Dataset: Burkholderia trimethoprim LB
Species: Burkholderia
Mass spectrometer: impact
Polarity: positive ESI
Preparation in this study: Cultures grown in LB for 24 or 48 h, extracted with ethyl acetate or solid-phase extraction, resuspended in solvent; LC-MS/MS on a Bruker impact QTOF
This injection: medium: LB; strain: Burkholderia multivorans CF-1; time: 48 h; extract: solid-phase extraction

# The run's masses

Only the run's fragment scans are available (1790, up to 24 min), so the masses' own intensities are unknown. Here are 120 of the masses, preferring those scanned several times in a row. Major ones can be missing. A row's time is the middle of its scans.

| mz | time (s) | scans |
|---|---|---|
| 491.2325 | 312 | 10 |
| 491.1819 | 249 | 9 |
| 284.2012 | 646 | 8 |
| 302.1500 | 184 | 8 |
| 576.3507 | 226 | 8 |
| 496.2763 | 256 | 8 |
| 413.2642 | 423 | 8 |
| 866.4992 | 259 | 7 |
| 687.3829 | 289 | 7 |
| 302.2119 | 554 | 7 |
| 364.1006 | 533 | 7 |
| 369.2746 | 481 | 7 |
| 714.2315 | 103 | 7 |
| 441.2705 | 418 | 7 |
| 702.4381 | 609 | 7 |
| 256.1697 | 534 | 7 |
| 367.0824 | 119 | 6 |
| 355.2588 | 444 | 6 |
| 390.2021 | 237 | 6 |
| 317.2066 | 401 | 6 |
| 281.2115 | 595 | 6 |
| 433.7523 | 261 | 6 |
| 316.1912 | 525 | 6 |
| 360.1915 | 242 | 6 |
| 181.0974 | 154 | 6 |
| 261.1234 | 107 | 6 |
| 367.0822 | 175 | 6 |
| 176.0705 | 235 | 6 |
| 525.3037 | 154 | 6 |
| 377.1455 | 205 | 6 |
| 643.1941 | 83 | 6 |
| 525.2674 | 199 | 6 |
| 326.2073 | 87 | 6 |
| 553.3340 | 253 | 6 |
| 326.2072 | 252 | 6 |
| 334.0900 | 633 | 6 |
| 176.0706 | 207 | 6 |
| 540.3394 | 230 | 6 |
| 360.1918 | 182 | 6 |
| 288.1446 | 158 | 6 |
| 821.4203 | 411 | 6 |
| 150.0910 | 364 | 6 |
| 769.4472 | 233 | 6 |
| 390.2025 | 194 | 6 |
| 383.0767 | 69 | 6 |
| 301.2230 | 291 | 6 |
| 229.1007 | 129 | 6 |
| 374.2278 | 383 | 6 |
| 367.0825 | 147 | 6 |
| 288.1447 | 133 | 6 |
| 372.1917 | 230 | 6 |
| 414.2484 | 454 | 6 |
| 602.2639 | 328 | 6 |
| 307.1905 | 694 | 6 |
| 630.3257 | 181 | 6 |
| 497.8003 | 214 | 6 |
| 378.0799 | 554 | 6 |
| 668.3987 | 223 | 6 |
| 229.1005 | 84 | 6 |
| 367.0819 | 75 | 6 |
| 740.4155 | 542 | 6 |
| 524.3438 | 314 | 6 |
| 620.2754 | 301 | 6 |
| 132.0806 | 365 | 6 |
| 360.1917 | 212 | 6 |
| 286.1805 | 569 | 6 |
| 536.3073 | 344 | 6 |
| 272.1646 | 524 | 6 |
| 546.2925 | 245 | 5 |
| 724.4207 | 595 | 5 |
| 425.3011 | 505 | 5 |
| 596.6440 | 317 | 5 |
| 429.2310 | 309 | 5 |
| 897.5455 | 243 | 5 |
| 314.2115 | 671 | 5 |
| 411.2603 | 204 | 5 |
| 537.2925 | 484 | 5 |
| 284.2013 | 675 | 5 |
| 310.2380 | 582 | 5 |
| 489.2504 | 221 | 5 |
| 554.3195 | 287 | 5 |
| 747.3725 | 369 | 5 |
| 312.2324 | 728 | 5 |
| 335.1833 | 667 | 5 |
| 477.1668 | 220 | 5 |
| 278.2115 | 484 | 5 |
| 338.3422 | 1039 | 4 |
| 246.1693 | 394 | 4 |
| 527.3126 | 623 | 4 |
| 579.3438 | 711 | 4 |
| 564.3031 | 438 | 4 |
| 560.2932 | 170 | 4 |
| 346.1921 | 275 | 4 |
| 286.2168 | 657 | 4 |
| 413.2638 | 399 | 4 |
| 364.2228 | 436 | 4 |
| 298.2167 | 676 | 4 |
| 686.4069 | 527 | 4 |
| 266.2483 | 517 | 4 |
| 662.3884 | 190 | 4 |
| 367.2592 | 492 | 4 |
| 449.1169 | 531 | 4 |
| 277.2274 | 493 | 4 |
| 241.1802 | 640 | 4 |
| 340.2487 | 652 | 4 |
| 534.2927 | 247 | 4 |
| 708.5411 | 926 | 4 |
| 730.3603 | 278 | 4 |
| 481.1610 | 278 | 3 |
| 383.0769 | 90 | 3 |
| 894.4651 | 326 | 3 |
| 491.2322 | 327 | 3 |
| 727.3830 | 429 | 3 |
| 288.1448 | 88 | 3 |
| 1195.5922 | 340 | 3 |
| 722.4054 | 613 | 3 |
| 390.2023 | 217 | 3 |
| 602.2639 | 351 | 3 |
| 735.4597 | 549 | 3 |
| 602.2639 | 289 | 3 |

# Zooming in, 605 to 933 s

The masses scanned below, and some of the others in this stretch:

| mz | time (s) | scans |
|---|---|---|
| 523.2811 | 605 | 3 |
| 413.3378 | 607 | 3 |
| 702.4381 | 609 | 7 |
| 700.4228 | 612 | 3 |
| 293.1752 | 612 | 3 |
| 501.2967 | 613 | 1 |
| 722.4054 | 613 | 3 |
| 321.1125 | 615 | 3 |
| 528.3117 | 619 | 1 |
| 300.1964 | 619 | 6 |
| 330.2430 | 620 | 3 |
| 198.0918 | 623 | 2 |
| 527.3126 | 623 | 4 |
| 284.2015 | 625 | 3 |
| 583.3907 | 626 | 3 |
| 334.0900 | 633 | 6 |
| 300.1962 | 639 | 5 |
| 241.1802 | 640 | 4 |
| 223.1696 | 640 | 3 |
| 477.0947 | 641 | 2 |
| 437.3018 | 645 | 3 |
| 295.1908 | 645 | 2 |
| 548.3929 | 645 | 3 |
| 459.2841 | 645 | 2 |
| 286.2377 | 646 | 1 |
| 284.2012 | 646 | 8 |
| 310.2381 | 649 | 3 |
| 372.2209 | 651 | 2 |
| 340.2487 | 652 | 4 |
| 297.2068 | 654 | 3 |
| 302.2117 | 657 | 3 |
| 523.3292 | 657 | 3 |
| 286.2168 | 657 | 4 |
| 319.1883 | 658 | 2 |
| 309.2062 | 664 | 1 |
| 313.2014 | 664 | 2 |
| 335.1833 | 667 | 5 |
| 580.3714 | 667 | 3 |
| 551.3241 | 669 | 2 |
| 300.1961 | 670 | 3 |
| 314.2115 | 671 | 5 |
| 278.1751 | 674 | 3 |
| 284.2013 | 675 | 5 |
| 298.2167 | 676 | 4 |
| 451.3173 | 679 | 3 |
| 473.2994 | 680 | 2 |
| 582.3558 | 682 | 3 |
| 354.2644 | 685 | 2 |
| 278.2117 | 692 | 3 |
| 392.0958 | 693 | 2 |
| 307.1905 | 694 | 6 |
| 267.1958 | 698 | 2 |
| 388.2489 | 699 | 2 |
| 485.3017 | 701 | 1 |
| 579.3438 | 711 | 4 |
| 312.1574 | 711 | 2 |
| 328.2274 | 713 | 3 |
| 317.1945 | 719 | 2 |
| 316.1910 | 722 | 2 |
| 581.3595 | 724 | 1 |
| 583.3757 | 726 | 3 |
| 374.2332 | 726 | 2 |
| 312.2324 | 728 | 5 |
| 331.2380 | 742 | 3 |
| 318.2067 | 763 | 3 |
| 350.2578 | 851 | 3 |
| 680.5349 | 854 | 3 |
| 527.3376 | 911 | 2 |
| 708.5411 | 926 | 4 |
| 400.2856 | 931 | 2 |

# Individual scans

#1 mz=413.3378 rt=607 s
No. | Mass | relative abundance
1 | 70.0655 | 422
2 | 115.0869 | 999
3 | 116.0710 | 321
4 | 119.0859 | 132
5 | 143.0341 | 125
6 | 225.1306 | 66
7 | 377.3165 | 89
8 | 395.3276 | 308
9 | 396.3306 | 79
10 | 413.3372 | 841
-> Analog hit: FA 16:1 amide of ornithine | [M+H]+ | delta +44.0262 | +C2H4O. 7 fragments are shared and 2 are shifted. Formula C23H44N2O4, [M+H]+. The link is tentative.
Assigned peaks: 413.3372: precursor; 395.3276: C23H43N2O3+ loss of H2O; 377.3165: C23H41N2O2+ loss of 2 H2O; 119.0859: C9H11+; 116.0710: C5H10NO2+; 115.0869: C5H11N2O+; 70.0655: C4H8N+

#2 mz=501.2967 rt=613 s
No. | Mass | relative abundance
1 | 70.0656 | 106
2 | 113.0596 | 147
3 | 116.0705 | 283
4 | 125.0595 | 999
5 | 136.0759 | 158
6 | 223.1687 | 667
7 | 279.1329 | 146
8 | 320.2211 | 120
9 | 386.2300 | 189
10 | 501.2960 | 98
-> Fragments with one fitting formula: 136.0759 C8H10NO+, 116.0705 C5H10NO2+, 113.0596 C6H9O2+, 70.0656 C4H8N+. Commonly read as 136.0759 (tyrosine immonium), though other structures fit.

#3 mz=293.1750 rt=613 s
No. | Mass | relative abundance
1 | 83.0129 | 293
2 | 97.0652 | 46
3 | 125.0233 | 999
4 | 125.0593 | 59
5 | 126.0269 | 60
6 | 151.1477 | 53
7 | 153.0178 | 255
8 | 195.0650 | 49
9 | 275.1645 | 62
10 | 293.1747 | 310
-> Composition C17H25O4+; not identified further.
Assigned peaks: 293.1747: precursor; 275.1645: C17H23O3+ loss of H2O; 195.0650: C10H11O4+ loss of C7H14; 153.0178: C7H5O4+ loss of C10H20; 151.1477: C11H19+ loss of C6H6O4; 125.0593: C7H9O2+ loss of C10H16O2; 125.0233: C6H5O3+ loss of C11H20O; 97.0652: C6H9O+ loss of C11H16O3; 83.0129: C4H3O2+

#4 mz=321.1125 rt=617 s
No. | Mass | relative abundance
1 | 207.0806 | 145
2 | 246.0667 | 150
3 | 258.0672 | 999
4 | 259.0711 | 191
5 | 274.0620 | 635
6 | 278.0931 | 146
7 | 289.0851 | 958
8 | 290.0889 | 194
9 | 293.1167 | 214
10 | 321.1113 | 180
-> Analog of Terphenyllin (COc1cc(-c2ccc(O)cc2)c(OC)c(O)c1-c1ccc(O)cc1); mass difference -18.0106, -H2O. (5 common, 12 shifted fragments) That gives C20H17O4+. The link is tentative.
Assigned peaks: 321.1113: precursor; 289.0851: C19H13O3+ loss of CH4O; 274.0620: C18H10O3+•; 258.0672: C18H10O2+•; 246.0667: C17H10O2+•; 207.0806: C15H11O+ loss of C5H6O3

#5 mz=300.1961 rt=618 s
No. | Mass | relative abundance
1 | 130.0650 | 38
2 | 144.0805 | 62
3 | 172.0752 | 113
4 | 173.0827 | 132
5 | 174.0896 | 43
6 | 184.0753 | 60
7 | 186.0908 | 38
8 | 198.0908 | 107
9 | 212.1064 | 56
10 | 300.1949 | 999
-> Level 2: C19H25NO2 | [M+H]+ | CCCCCCC=CCc1c(C)c(O)c2ccccc2[n+]1[O-] A positional isomer or stereoisomer could give the same spectrum.
Assigned peaks: 300.1949: precursor; 212.1064: C14H14NO+ loss of C5H12O; 198.0908: C13H12NO+ loss of C6H14O; 186.0908: C12H12NO+ loss of C7H14O; 184.0753: C12H10NO+ loss of C7H16O; 173.0827: C11H11NO+•; 172.0752: C11H10NO+ loss of C8H16O; 144.0805: C10H10N+ loss of C9H16O2; 130.0650: C9H8N+ loss of C10H18O2

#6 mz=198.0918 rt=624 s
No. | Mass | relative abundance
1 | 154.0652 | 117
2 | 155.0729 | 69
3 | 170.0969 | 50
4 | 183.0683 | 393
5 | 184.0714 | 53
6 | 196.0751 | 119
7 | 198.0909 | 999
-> Composition C13H12NO+; not identified further.
Assigned peaks: 198.0909: precursor; 183.0683: C12H9NO+•; 170.0969: C12H12N+ loss of CO; 155.0729: C11H9N+•; 154.0652: C11H8N+ loss of C2H4O

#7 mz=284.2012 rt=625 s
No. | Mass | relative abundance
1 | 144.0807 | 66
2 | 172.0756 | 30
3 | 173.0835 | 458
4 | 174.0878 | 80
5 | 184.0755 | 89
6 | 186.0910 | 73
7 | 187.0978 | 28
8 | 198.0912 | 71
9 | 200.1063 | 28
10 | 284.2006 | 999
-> Composition C19H26NO+; not identified further. Class: Quinolines and derivatives.
Assigned peaks: 284.2006: precursor; 200.1063: C13H14NO+ loss of C6H12; 198.0912: C13H12NO+ loss of C6H14; 186.0910: C12H12NO+ loss of C7H14; 184.0755: C12H10NO+ loss of C7H16; 173.0835: C11H11NO+•; 172.0756: C11H10NO+ loss of C8H16; 144.0807: C10H10N+ loss of C9H16O

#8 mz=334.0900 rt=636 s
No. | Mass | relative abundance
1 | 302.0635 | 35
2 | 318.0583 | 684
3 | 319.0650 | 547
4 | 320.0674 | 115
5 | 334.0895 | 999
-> Ion C20H16NO2S+, likely [M+H]+ of C20H15NO2S; structure open.
Assigned peaks: 334.0895: precursor; 319.0650: C19H13NO2S+•; 318.0583: C19H12NO2S+ loss of CH4; 302.0635: C19H12NOS+ loss of CH4O

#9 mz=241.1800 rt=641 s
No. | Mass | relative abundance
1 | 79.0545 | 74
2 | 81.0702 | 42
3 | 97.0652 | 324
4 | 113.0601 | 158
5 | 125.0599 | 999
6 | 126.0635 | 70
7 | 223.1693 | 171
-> Composition C14H25O3+; not identified further.
Assigned peaks: 223.1693: C14H23O2+ loss of H2O; 125.0599: C7H9O2+ loss of C7H16O; 113.0601: C6H9O2+ loss of C8H16O; 97.0652: C6H9O+ loss of C8H16O2; 81.0702: C6H9+ loss of C8H16O3; 79.0545: C6H7+ loss of C8H18O3

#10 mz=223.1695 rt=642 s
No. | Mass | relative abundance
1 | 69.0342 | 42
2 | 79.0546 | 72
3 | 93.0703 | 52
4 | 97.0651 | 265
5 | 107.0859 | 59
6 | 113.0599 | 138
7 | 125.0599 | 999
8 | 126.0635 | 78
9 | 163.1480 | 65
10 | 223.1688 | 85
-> Composition C14H23O2+; not identified further.
Assigned peaks: 223.1688: precursor; 163.1480: C12H19+ loss of C2H4O2; 125.0599: C7H9O2+ loss of C7H14; 113.0599: C6H9O2+ loss of C8H14; 107.0859: C8H11+ loss of C6H12O2; 97.0651: C6H9O+ loss of C8H14O; 93.0703: C7H9+ loss of C7H14O2; 79.0546: C6H7+ loss of C8H16O2; 69.0342: C4H5O+ loss of C10H18O

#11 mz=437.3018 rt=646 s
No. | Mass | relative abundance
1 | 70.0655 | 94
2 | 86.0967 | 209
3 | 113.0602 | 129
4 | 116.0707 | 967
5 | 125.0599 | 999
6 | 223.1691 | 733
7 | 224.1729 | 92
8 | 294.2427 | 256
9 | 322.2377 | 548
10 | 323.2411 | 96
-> Fragments with one fitting formula: 125.0599 C7H9O2+, 116.0707 C5H10NO2+, 113.0602 C6H9O2+, 86.0967 C5H12N+, 70.0655 C4H8N+. Commonly read as 86.0967 (leucine or isoleucine immonium), though other structures fit. Candidate ion formulas, none certain: C24H41N2O5+, score 0.35.

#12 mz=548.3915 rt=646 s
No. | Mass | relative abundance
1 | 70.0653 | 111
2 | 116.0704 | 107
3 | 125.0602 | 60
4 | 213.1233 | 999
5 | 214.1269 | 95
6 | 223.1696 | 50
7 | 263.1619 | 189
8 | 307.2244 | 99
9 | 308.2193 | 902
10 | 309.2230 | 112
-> Fragments with one fitting formula: 125.0602 C7H9O2+, 116.0704 C5H10NO2+, 70.0653 C4H8N+.

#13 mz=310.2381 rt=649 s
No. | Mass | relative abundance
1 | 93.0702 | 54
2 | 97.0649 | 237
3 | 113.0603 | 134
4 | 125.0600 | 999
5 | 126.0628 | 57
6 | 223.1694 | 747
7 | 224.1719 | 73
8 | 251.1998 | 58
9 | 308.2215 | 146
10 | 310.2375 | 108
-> Composition C18H32NO3+; not identified further.
Assigned peaks: 310.2375: precursor; 251.1998: C16H27O2+ loss of C2H5NO; 223.1694: C14H23O2+ loss of C4H9NO; 125.0600: C7H9O2+ loss of C11H23NO; 113.0603: C6H9O2+ loss of C12H23NO; 97.0649: C6H9O+; 93.0702: C7H9+

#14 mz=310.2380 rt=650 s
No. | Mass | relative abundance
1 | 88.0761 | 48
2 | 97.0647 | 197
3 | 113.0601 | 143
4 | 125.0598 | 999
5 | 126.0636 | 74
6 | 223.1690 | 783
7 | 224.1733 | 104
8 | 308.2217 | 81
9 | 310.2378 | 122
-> Composition C18H32NO3+; not identified further.
Assigned peaks: 310.2378: precursor; 223.1690: C14H23O2+ loss of C4H9NO; 125.0598: C7H9O2+ loss of C11H23NO; 113.0601: C6H9O2+ loss of C12H23NO; 97.0647: C6H9O+; 88.0761: C4H10NO+

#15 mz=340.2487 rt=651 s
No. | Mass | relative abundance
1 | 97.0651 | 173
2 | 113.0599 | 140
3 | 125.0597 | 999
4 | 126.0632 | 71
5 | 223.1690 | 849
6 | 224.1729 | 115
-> Composition C19H34NO4+; not identified further.
Assigned peaks: 223.1690: C14H23O2+ loss of C5H11NO2; 125.0597: C7H9O2+; 113.0599: C6H9O2+; 97.0651: C6H9O+

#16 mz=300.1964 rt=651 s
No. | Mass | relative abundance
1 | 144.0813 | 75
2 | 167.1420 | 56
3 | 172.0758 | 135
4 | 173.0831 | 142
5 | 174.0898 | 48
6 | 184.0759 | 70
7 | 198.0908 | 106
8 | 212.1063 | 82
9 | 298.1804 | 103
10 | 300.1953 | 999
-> [M+H]+ of C19H25NO2; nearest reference CCCCCCC=CCc1c(C)c(O)c2ccccc2[n+]1[O-], or a close isomer.
Assigned peaks: 300.1953: precursor; 212.1063: C14H14NO+ loss of C5H12O; 198.0908: C13H12NO+ loss of C6H14O; 184.0759: C12H10NO+ loss of C7H16O; 173.0831: C11H11NO+•; 172.0758: C11H10NO+ loss of C8H16O; 144.0813: C10H10N+ loss of C9H16O2

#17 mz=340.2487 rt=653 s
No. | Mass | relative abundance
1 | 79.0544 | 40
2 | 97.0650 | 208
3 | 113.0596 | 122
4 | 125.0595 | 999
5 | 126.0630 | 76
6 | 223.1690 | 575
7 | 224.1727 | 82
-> Ion C19H34NO4+, likely [M+NH4]+ of C19H30O4; structure open.
Assigned peaks: 223.1690: C14H23O2+ loss of C5H11NO2; 125.0595: C7H9O2+; 113.0596: C6H9O2+; 97.0650: C6H9O+; 79.0544: C6H7+

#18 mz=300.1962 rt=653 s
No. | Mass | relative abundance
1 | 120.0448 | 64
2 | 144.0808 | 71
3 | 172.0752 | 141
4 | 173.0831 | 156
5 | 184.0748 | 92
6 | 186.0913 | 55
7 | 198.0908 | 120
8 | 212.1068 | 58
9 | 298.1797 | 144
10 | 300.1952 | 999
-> [M+H]+ of C19H25NO2; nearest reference CCCCCCC=CCc1c(C)c(O)c2ccccc2[n+]1[O-], or a close isomer.
Assigned peaks: 300.1952: precursor; 212.1068: C14H14NO+ loss of C5H12O; 198.0908: C13H12NO+ loss of C6H14O; 186.0913: C12H12NO+ loss of C7H14O; 184.0748: C12H10NO+ loss of C7H16O; 173.0831: C11H11NO+•; 172.0752: C11H10NO+ loss of C8H16O; 144.0808: C10H10N+ loss of C9H16O2

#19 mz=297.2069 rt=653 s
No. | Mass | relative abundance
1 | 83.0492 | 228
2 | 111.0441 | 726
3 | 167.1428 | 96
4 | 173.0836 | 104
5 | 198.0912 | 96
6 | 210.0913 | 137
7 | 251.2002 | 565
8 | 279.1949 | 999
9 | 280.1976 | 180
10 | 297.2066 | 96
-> Ion C17H29O4+, likely [M+H]+ of C17H28O4; structure open.
Assigned peaks: 297.2066: precursor; 279.1949: C17H27O3+ loss of H2O; 251.2002: C16H27O2+ loss of CH2O2; 167.1428: C11H19O+ loss of C6H10O3; 111.0441: C6H7O2+ loss of C11H22O2; 83.0492: C5H7O+

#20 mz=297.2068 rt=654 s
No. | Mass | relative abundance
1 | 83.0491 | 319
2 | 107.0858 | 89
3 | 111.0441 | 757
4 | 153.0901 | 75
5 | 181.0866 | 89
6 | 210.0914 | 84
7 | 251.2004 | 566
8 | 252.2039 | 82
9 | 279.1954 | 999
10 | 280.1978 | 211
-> Ion C17H29O4+, likely [M+H]+ of C17H28O4; structure open.
Assigned peaks: 279.1954: C17H27O3+ loss of H2O; 251.2004: C16H27O2+ loss of CH2O2; 181.0866: C10H13O3+ loss of C7H16O; 153.0901: C9H13O2+ loss of C8H16O2; 111.0441: C6H7O2+ loss of C11H22O2; 107.0858: C8H11+ loss of C9H18O4; 83.0491: C5H7O+

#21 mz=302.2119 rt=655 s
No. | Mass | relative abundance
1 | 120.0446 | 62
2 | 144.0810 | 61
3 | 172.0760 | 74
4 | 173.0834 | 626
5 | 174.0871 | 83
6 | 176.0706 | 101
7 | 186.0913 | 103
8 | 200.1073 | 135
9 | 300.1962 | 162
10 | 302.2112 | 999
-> [M+H]+ of C19H27NO2; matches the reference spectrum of CCCCCCCCCc1c(C)c(O)c2ccccc2[n+]1[O-].
Assigned peaks: 302.2112: precursor; 200.1073: C13H14NO+ loss of C6H14O; 186.0913: C12H12NO+ loss of C7H16O; 176.0706: C10H10NO2+ loss of C9H18; 173.0834: C11H11NO+•; 172.0760: C11H10NO+ loss of C8H18O; 144.0810: C10H10N+ loss of C9H18O2; 120.0446: C7H6NO+ loss of C12H22O

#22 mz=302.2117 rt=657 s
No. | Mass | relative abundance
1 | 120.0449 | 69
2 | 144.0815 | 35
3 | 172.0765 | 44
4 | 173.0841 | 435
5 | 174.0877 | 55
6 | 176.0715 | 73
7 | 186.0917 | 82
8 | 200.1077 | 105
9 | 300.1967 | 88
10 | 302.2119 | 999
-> [M+H]+ of C19H27NO2; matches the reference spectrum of CCCCCCCCCc1c(C)c(O)c2ccccc2[n+]1[O-].
Assigned peaks: 302.2119: precursor; 200.1077: C13H14NO+ loss of C6H14O; 186.0917: C12H12NO+ loss of C7H16O; 176.0715: C10H10NO2+ loss of C9H18; 173.0841: C11H11NO+•; 172.0765: C11H10NO+ loss of C8H18O; 144.0815: C10H10N+ loss of C9H18O2; 120.0449: C7H6NO+ loss of C12H22O

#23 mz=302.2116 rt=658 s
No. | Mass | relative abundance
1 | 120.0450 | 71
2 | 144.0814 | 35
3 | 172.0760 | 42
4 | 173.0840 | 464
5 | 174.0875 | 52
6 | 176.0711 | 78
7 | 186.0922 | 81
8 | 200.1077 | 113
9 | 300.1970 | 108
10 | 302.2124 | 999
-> [M+H]+ of C19H27NO2; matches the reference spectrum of CCCCCCCCCc1c(C)c(O)c2ccccc2[n+]1[O-].
Assigned peaks: 302.2124: precursor; 200.1077: C13H14NO+ loss of C6H14O; 186.0922: C12H12NO+ loss of C7H16O; 176.0711: C10H10NO2+ loss of C9H18; 173.0840: C11H11NO+•; 172.0760: C11H10NO+ loss of C8H18O; 144.0814: C10H10N+ loss of C9H18O2; 120.0450: C7H6NO+ loss of C12H22O

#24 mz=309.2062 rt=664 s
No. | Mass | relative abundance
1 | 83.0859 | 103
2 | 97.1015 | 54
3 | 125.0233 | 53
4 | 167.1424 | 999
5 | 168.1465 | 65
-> Ion formula probably C18H29O4+.
Assigned peaks: 167.1424: C11H19O+ loss of C7H10O3; 125.0233: C6H5O3+ loss of C12H24O; 97.1015: C7H13+; 83.0859: C6H11+
Ranked candidates for C18H28O4 [M+H]+: methyl 11-(3-hydroxyphenoxy)undecanoate, COC(=O)CCCCCCCCCCOc1cccc(O)c1, p=22%; 11-(2-methoxyphenoxy)undecanoic acid, COc1ccccc1OCCCCCCCCCCC(=O)O, p=5%; 11-(3-methoxyphenoxy)undecanoic acid, COc1cccc(OCCCCCCCCCCC(=O)O)c1, p=4%; not listed, p=69%

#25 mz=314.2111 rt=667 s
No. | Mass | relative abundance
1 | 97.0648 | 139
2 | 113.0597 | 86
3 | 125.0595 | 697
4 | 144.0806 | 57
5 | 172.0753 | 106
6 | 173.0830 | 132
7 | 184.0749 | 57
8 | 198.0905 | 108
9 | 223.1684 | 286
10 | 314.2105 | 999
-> Ion C20H28NO2+, likely [M+H]+ of C20H27NO2; structure open. Class: Quinolines and derivatives.
Assigned peaks: 314.2105: precursor; 223.1684: C14H23O2+ loss of C6H5N; 198.0905: C13H12NO+ loss of C7H16O; 184.0749: C12H10NO+ loss of C8H18O; 173.0830: C11H11NO+•; 172.0753: C11H10NO+ loss of C9H18O; 144.0806: C10H10N+ loss of C10H18O2; 125.0595: C7H9O2+ loss of C13H19N; 113.0597: C6H9O2+; 97.0648: C6H9O+
Ranked candidates for C20H27NO2 [M+H]+: 2-((Z)-undec-4'-enyl)-4-hydroxyquinoline N-oxide, CCCCCCC=CCCCc1cc(O)c2ccccc2[n+]1[O-], p=9%; 1-methoxy-3-methyl-2-[(E)-non-2-enyl]quinolin-4-one, CCCCCCC=CCc1c(C)c(=O)c2ccccc2n1OC, p=7%; CCCCCCCC=CCc1c(C)c(O)c2ccccc2[n+]1[O-] (in silico), p=5%; not listed, p=79%

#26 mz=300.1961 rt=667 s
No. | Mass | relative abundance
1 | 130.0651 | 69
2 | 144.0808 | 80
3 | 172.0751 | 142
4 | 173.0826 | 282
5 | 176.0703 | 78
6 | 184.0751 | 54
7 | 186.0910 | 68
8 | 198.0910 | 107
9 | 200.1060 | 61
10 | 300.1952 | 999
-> Ion C19H26NO2+, likely [M+H]+ of C19H25NO2; structure open. Class: Quinolines and derivatives.
Assigned peaks: 300.1952: precursor; 198.0910: C13H12NO+ loss of C6H14O; 186.0910: C12H12NO+ loss of C7H14O; 184.0751: C12H10NO+ loss of C7H16O; 176.0703: C10H10NO2+ loss of C9H16; 173.0826: C11H11NO+•; 172.0751: C11H10NO+ loss of C8H16O; 144.0808: C10H10N+ loss of C9H16O2; 130.0651: C9H8N+ loss of C10H18O2

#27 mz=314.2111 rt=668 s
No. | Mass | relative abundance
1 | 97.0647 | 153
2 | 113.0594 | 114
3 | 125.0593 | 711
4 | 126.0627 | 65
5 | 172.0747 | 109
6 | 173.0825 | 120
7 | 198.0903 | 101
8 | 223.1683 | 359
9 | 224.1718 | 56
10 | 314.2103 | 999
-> Ion C20H28NO2+, likely [M+H]+ of C20H27NO2; structure open.
Assigned peaks: 314.2103: precursor; 223.1683: C14H23O2+ loss of C6H5N; 172.0747: C11H10NO+ loss of C9H18O; 125.0593: C7H9O2+ loss of C13H19N; 113.0594: C6H9O2+; 97.0647: C6H9O+
Ranked candidates for C20H27NO2 [M+H]+: 2-((Z)-undec-4'-enyl)-4-hydroxyquinoline N-oxide, CCCCCCC=CCCCc1cc(O)c2ccccc2[n+]1[O-], p=9%; 1-methoxy-3-methyl-2-[(E)-non-2-enyl]quinolin-4-one, CCCCCCC=CCc1c(C)c(=O)c2ccccc2n1OC, p=7%; CCCCCCCC=CCc1c(C)c(O)c2ccccc2[n+]1[O-] (in silico), p=5%; not listed, p=79%

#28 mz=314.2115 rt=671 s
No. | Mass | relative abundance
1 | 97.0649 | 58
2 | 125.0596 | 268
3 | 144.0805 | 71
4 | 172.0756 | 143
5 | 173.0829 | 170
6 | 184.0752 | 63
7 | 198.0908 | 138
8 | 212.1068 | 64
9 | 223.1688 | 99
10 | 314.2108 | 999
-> Ion C20H28NO2+, likely [M+H]+ of C20H27NO2; structure open. Class: Quinolines and derivatives.
Assigned peaks: 314.2108: precursor; 223.1688: C14H23O2+ loss of C6H5N; 212.1068: C14H14NO+ loss of C6H14O; 198.0908: C13H12NO+ loss of C7H16O; 184.0752: C12H10NO+ loss of C8H18O; 173.0829: C11H11NO+•; 172.0756: C11H10NO+ loss of C9H18O; 144.0805: C10H10N+ loss of C10H18O2; 125.0596: C7H9O2+ loss of C13H19N; 97.0649: C6H9O+
Ranked candidates for C20H27NO2 [M+H]+: 2-((Z)-undec-4'-enyl)-4-hydroxyquinoline N-oxide, CCCCCCC=CCCCc1cc(O)c2ccccc2[n+]1[O-], p=9%; 1-methoxy-3-methyl-2-[(E)-non-2-enyl]quinolin-4-one, CCCCCCC=CCc1c(C)c(=O)c2ccccc2n1OC, p=7%; CCCCCCCC=CCc1c(C)c(O)c2ccccc2[n+]1[O-] (in silico), p=5%; not listed, p=79%

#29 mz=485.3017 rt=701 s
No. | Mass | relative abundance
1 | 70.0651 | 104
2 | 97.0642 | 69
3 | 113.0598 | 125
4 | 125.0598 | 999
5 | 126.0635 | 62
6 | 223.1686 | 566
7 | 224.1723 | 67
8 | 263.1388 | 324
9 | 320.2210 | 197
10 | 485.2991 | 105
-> Fragments with one fitting formula: 125.0598 C7H9O2+, 113.0598 C6H9O2+, 70.0651 C4H8N+. Candidate ion formulas, none certain: C28H41N2O5+, score 0.36.

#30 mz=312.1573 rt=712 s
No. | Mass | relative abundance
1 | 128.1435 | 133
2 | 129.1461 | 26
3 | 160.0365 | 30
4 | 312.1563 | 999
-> Ion formula probably C17H23NNaO3+.
Assigned peaks: 312.1563: precursor; 160.0365: C7H7NNaO2+ loss of C10H16O; 128.1435: C8H18N+ loss of C9H5NaO3

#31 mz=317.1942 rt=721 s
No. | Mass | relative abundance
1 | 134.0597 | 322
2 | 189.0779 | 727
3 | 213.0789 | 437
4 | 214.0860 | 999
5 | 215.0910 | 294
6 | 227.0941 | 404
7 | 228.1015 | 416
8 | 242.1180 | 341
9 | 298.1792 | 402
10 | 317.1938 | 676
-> Ion C19H26NO3+, likely [M+H]+ of C19H25NO3; structure open. Class: Quinolines and derivatives. The selected precursor is its M+1 isotope peak.

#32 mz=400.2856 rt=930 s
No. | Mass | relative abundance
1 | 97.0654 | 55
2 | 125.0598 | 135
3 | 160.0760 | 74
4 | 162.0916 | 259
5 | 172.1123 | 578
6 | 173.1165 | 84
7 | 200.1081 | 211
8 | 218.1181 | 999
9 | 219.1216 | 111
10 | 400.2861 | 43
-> Candidate ion formulas, none certain: C25H38NO3+, score 0.62. Top candidate: [M+H]+ of C25H37NO3. Assuming C25H38NO3+: fragments: 218.1181 C13H16NO2+, 172.1123 C12H14N+, 162.0916 C10H12NO+, 160.0760 C10H10NO+, 125.0598 C7H9O2+, 97.0654 C6H9O+.

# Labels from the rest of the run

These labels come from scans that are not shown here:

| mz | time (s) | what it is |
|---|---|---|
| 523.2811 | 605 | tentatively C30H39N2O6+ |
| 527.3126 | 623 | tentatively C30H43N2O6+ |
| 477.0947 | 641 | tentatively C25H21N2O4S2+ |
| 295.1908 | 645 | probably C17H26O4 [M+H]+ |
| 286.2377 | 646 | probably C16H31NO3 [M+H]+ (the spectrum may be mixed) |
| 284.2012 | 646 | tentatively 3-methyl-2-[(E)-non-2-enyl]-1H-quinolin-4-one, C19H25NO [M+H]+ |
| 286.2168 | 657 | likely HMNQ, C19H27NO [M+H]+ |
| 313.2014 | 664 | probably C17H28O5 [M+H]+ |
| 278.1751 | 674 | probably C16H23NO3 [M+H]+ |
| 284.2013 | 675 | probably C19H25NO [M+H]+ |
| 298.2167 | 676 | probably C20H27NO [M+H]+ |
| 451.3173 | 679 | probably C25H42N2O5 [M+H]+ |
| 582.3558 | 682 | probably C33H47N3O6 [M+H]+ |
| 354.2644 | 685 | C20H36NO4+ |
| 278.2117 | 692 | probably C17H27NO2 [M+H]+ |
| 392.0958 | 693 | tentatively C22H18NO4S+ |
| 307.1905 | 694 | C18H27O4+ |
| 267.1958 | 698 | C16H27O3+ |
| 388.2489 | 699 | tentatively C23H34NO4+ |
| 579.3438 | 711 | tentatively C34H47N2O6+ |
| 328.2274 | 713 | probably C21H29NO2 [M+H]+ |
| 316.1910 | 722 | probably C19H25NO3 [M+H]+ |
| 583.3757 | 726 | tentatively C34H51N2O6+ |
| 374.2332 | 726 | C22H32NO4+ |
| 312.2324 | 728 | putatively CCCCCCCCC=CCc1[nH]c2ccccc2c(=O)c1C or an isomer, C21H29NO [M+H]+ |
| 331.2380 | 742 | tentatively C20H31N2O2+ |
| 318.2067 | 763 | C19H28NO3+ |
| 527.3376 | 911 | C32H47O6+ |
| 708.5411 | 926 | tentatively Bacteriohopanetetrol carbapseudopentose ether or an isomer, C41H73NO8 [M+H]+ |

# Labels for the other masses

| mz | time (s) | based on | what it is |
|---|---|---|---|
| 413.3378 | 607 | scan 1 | probably C23H44N2O4 [M+H]+ |
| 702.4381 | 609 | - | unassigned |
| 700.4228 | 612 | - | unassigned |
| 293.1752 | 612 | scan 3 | C17H25O4+ |
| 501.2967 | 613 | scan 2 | unassigned |
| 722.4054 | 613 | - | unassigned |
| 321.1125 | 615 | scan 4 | C20H17O4+ |
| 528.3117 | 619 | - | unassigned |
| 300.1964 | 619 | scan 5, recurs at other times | putatively CCCCCCC=CCc1c(C)c(O)c2ccccc2[n+]1[O-], C19H25NO2 [M+H]+ (perhaps background, or a peak's tail) |
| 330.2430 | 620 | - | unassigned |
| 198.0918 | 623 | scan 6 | C13H12NO+ |
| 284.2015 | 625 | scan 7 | C19H26NO+ |
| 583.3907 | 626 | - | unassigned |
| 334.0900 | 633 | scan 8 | probably C20H15NO2S [M+H]+ |
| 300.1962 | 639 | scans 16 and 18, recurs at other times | tentatively CCCCCCC=CCc1c(C)c(O)c2ccccc2[n+]1[O-] or an isomer, C19H25NO2 [M+H]+ (perhaps background, or a peak's tail) |
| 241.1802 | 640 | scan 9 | C14H25O3+ |
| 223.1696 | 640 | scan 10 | C14H23O2+ |
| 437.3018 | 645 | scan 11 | unassigned |
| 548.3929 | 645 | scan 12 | unassigned |
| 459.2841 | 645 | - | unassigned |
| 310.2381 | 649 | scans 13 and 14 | C18H32NO3+ |
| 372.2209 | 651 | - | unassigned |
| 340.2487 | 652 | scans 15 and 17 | probably C19H30O4 [M+NH4]+ |
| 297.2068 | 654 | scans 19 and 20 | probably C17H28O4 [M+H]+ |
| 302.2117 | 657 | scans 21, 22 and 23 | putatively CCCCCCCCCc1c(C)c(O)c2ccccc2[n+]1[O-], C19H27NO2 [M+H]+ |
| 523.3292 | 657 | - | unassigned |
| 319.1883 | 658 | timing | probably [M+Na]+ of the molecule that gives 297.2068 (C17H28O4) |
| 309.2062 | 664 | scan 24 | tentatively C18H29O4+ |
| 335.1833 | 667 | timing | probably [M+Na]+ of the molecule that gives 313.2014 (C17H28O5) |
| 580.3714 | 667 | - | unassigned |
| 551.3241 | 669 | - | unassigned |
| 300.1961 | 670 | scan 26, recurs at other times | probably C19H25NO2 [M+H]+ (perhaps background, or a peak's tail) |
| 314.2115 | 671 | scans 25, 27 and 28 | probably C20H27NO2 [M+H]+ |
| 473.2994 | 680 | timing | probably [M+Na]+ of the molecule that gives 451.3173 (C25H42N2O5) |
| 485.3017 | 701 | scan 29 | unassigned |
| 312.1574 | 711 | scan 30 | tentatively C17H23NNaO3+ |
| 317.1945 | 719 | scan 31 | perhaps an isotope peak of C19H26NO3+ |
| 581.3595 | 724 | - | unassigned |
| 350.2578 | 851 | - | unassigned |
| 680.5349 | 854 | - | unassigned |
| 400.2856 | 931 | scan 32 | unassigned |

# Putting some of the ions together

- At 654 s, 2 masses probably come from one molecule, C17H28O4: 297.2068 [M+H]+ and 319.1883 [M+Na]+.
- At 664 s, 2 masses probably come from one molecule, C17H28O5: 313.2014 [M+H]+ and 335.1833 [M+Na]+.
- At 679 s, 2 masses probably come from one molecule, C25H42N2O5: 451.3173 [M+H]+ and 473.2994 [M+Na]+.